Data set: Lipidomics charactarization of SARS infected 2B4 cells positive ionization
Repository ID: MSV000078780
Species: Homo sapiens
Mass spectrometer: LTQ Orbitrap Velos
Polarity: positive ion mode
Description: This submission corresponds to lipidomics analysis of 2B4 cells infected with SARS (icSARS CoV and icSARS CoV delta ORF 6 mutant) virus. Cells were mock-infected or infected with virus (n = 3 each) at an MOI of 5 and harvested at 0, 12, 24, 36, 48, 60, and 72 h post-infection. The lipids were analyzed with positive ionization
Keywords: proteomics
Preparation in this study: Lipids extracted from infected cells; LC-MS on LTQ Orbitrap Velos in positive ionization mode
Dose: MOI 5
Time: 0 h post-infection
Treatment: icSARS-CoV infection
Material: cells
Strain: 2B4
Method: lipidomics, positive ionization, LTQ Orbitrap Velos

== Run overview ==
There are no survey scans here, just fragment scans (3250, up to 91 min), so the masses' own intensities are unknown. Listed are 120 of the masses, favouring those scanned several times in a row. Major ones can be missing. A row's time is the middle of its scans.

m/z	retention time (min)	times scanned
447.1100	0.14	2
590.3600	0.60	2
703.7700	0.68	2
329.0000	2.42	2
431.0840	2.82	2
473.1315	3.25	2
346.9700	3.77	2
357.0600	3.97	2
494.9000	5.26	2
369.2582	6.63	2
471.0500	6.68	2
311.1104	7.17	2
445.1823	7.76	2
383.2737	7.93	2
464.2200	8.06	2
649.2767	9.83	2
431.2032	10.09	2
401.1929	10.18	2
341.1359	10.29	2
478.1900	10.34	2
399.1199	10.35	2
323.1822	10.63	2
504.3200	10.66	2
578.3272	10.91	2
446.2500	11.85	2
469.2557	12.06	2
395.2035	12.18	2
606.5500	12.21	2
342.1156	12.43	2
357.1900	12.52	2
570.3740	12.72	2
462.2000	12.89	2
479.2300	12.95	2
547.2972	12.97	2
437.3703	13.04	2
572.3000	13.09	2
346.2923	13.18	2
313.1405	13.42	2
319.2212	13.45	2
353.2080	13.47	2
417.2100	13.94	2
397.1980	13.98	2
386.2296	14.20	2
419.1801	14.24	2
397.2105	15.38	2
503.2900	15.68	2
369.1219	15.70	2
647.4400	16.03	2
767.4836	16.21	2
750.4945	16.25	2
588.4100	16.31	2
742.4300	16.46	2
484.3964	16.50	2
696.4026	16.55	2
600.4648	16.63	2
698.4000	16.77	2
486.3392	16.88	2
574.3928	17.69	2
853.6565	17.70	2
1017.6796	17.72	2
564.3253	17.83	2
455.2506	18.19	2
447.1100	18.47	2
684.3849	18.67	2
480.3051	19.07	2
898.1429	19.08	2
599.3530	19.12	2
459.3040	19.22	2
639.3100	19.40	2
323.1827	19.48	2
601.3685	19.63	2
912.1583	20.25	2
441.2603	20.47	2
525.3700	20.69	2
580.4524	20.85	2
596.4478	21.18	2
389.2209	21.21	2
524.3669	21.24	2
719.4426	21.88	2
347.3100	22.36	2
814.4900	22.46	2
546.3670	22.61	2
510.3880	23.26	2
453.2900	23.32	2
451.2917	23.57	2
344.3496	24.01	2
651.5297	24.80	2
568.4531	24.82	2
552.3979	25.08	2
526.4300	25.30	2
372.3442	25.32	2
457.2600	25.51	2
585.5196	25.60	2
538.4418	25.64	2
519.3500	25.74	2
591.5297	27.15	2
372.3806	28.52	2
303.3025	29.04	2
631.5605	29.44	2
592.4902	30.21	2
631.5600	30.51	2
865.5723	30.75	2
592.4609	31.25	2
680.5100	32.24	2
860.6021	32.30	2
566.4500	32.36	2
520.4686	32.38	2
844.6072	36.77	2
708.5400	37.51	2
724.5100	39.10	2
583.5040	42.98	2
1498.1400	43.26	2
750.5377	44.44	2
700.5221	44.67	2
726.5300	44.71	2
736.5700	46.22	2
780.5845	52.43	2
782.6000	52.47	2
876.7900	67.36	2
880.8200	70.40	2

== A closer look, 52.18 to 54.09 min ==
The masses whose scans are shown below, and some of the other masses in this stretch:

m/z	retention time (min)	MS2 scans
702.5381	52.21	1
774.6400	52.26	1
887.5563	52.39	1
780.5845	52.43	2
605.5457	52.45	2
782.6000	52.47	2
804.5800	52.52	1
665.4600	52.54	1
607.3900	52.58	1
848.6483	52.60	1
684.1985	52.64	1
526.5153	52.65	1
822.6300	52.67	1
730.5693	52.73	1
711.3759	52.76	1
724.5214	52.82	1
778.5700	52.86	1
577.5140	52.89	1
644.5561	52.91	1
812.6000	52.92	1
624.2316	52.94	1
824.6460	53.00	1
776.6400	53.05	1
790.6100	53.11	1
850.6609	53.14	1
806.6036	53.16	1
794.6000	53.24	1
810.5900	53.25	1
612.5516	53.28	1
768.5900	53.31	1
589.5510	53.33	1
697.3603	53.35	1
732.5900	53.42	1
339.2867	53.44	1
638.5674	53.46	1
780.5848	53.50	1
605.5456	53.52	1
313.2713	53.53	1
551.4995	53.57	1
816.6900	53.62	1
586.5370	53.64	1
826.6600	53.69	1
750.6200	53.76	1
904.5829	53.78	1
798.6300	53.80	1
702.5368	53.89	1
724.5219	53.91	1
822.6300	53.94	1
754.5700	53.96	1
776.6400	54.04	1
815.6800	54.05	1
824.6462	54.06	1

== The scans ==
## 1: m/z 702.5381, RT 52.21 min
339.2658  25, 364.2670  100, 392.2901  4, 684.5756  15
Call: Tentative composition C39H77NO7P+.

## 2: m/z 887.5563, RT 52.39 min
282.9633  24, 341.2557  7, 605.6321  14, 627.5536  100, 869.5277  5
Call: Ion C45H85NaO13P+, likely [M+Na]+ of C45H85O13P; structure open. This scan alone may not settle the call.

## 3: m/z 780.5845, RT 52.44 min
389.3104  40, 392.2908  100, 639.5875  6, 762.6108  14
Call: Tentative composition C45H83NO7P+.

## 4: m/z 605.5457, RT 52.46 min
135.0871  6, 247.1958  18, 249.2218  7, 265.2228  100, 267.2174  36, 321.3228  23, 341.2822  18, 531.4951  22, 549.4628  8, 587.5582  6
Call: Ion formula C39H73O4+; adduct and structure open. This scan alone may not settle the call.

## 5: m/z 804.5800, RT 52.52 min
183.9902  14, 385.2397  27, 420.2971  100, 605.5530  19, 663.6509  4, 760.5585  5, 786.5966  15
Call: Tentative composition C47H83NO7P+. This scan alone may not settle the call.
Fragment ions: 183.9902 C7H5O4P+• | 385.2397 C27H31NO+• | 760.5585 C45H79NO6P+ (C2H4O lost)

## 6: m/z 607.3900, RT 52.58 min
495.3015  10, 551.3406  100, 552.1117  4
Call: Tentative composition C38H56O4P+. This scan alone may not settle the call.

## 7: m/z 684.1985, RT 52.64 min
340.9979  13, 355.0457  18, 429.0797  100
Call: Likely siloxane background ion. This scan alone may not settle the call.

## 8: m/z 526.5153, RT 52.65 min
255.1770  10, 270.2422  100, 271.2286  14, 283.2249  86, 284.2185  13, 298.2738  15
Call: Ion formula C33H68NO3+; adduct and structure open. This scan alone may not settle the call.
Fragment ions: 270.2422 C16H32NO2+ | 283.2249 C17H31O3+ | 298.2738 C18H36NO2+

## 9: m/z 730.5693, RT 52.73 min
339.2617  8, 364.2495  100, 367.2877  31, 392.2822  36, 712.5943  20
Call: Tentative composition C41H81NO7P+. Likely class: Glycerophospholipids. This scan alone may not settle the call.
Fragment ions: 339.2617 C17H40O4P+

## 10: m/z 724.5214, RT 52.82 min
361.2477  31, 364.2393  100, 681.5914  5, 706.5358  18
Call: Tentative composition C41H75NO7P+. This scan alone may not settle the call.
Fragment ions: 361.2477 C19H38O4P+

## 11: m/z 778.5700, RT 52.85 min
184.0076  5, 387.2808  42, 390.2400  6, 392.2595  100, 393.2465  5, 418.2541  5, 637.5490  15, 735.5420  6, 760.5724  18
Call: Tentative composition C45H81NO7P+.

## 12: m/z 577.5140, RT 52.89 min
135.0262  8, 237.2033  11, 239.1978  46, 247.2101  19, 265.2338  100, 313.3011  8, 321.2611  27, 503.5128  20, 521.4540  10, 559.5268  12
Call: Ion formula C37H69O4+; adduct and structure open. This scan alone may not settle the call.

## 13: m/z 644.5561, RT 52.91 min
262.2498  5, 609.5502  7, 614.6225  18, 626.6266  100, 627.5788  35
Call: Likely inorganic or metal-containing ion.

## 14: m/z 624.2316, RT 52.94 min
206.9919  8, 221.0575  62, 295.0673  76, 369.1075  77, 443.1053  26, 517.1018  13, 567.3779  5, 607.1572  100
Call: Likely siloxane background ion. This scan alone may not settle the call.

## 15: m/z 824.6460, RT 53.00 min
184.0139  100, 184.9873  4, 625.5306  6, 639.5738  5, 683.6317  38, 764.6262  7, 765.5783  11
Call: Tentative composition C48H91NO7P+. This scan alone may not settle the call.
Fragment ions: 184.0139 C7H7NO3P+ | 625.5306 C38H74O4P+ | 683.6317 C46H83O3+ | 764.6262 C46H87NO5P+ (C2H4O2 lost) | 765.5783 C45H82O7P+ (C3H9N lost)

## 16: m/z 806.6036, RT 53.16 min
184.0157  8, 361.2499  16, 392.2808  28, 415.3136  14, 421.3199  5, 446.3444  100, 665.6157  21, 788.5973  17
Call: Tentative composition C47H85NO7P+.

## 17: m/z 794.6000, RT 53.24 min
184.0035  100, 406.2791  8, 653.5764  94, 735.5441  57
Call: Tentative composition C46H85NO7P+. This scan alone may not settle the call.

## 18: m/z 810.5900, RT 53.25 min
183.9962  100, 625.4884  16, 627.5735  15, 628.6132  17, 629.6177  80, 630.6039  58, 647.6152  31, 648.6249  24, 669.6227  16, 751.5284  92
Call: Tentative composition C46H85NO8P+. This scan alone may not settle the call.
Fragment ions: 625.4884 C37H70O5P+ | 629.6177 C43H81O2+ | 648.6249 C42H82NO3+

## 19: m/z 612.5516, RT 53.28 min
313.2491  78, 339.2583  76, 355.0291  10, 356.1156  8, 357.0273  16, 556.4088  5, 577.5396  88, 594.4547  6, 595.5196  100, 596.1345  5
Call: Ion formula C37H74NO5+; adduct and structure open. This scan alone may not settle the call.

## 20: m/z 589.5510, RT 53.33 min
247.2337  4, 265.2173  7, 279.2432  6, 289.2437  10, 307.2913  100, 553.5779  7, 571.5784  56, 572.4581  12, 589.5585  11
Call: Ion formula C39H73O3+; adduct and structure open. This scan alone may not settle the call. Some main peaks are unassigned, so the spectrum may be mixed.

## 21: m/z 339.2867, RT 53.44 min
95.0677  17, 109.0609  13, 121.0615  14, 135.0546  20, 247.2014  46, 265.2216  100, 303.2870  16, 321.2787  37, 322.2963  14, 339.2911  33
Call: Tentative composition C21H39O3+. This scan alone may not settle the call. Some main peaks are unassigned, so the spectrum may be mixed.

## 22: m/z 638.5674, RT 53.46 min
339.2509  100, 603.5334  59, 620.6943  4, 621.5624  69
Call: Ion formula C39H76NO5+; adduct and structure open.
Fragment ions: 339.2509 C20H35O4+ | 603.5334 C39H71O4+ (H2O + NH3 lost)

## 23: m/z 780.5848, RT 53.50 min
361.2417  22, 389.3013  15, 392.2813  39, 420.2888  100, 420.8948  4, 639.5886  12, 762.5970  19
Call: Ion formula C45H83NO7P+; adduct and structure open. This scan alone may not settle the call.
Fragment ions: 389.3013 C25H41O3+ | 420.2888 C28H38NO2+

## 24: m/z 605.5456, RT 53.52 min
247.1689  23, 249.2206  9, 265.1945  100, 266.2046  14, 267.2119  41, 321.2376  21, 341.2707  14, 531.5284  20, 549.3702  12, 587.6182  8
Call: Ion C39H73O4+, likely [M+H-H2O]+ of C39H74O5; structure open. Likely class: Glycerolipids. This scan alone may not settle the call.
Fragment ions: 247.1689 C16H23O2+ | 249.2206 C17H29O+ | 265.1945 C20H25+

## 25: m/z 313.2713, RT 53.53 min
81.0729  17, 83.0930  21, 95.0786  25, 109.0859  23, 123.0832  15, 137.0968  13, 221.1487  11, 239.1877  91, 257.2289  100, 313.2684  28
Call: Tentative composition C19H37O3+. This scan alone may not settle the call. Some main peaks are unassigned, so the spectrum may be mixed.

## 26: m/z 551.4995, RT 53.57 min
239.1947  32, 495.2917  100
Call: Ion formula C35H67O4+; adduct and structure open. This scan alone may not settle the call. Some main peaks are unassigned, so the spectrum may be mixed.

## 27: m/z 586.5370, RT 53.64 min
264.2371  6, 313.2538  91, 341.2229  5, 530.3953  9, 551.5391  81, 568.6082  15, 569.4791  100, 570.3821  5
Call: Tentative composition C35H72NO5+. This scan alone may not settle the call. Some main peaks are unassigned, so the spectrum may be mixed.

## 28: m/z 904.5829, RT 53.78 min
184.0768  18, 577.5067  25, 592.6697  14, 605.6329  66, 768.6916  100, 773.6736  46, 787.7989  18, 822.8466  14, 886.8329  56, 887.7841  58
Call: Tentative composition C47H87NO13P+. Some main peaks are unassigned, so the spectrum may be mixed.

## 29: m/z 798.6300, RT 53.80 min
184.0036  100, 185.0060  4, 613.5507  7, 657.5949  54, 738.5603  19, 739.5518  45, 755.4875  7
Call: Tentative composition C46H89NO7P+. This scan alone may not settle the call.

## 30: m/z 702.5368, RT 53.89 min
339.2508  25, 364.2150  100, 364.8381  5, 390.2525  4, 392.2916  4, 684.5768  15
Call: A weak lead: PE 34:0, C39H78NO8P, [M+H-H2O]+.
Fragment ions: 339.2508 C20H35O4+ | 392.2916 C20H43NO4P+

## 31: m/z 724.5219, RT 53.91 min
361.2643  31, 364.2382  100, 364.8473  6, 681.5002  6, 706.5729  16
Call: Ion formula C41H75NO7P+; adduct and structure open. This scan alone may not settle the call.

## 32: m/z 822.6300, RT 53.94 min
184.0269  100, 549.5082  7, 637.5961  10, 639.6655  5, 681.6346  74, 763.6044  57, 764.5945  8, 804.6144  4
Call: Tentative composition C48H89NO7P+. This scan alone may not settle the call.

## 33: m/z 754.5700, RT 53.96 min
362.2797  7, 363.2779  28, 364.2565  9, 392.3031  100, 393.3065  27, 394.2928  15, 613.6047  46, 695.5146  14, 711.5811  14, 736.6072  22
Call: Tentative composition C43H81NO7P+.
Fragment ions: 362.2797 C19H41NO3P+ | 394.2928 C23H40NO4+

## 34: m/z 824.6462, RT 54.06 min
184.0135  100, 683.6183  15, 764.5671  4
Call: Tentative composition C48H91NO7P+. This scan alone may not settle the call.

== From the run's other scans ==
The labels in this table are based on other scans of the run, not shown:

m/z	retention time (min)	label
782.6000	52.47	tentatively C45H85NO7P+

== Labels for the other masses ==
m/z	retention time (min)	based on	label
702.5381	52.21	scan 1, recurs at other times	tentatively C39H77NO7P+ (perhaps background, or a peak's tail)
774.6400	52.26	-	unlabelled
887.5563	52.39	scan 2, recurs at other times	probably C45H85O13P [M+Na]+ (perhaps background, or a peak's tail)
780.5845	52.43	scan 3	tentatively C45H83NO7P+
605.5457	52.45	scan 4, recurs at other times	probably C39H73O4+ (perhaps background, or a peak's tail)
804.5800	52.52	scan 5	tentatively C47H83NO7P+
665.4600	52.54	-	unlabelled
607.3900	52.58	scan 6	tentatively C38H56O4P+
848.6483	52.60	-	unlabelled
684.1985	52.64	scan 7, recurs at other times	probably a siloxane background ion (perhaps background, or a peak's tail)
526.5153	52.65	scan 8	probably C33H68NO3+
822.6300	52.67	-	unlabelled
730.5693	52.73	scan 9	tentatively C41H81NO7P+
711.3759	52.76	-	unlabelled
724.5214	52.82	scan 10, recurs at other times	tentatively C41H75NO7P+ (perhaps background, or a peak's tail)
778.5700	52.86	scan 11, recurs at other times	tentatively C45H81NO7P+ (perhaps background, or a peak's tail)
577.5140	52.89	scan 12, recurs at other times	probably C37H69O4+ (perhaps background, or a peak's tail)
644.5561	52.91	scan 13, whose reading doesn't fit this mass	unlabelled
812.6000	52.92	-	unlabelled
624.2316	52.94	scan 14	probably a siloxane background ion
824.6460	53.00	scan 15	tentatively C48H91NO7P+
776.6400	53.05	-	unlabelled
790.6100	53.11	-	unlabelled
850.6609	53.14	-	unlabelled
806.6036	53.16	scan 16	tentatively C47H85NO7P+
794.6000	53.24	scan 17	tentatively C46H85NO7P+
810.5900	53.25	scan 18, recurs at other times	tentatively C46H85NO8P+ (perhaps background, or a peak's tail)
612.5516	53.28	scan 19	probably C37H74NO5+
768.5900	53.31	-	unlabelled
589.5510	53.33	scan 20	probably C39H73O3+ (the spectrum may be mixed)
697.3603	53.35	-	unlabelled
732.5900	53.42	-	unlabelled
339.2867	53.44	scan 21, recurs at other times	tentatively C21H39O3+ (the spectrum may be mixed) (perhaps background, or a peak's tail)
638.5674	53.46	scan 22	C39H76NO5+
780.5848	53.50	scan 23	probably C45H83NO7P+
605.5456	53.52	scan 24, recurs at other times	probably C39H74O5 [M+H-H2O]+ (perhaps background, or a peak's tail)
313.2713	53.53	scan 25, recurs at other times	tentatively C19H37O3+ (the spectrum may be mixed) (perhaps background, or a peak's tail)
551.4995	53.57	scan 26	probably C35H67O4+ (the spectrum may be mixed)
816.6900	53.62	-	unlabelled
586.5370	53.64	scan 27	tentatively C35H72NO5+ (the spectrum may be mixed)
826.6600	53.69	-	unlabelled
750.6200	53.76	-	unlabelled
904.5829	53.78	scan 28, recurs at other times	tentatively C47H87NO13P+ (the spectrum may be mixed) (perhaps background, or a peak's tail)
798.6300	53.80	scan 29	tentatively C46H89NO7P+
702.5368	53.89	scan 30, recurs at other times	tentatively PE 34:0, C39H78NO8P [M+H-H2O]+ (perhaps background, or a peak's tail)
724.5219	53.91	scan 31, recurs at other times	probably C41H75NO7P+ (perhaps background, or a peak's tail)
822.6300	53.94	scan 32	tentatively C48H89NO7P+
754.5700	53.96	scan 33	tentatively C43H81NO7P+
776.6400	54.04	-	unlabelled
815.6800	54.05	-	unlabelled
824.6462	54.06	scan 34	tentatively C48H91NO7P+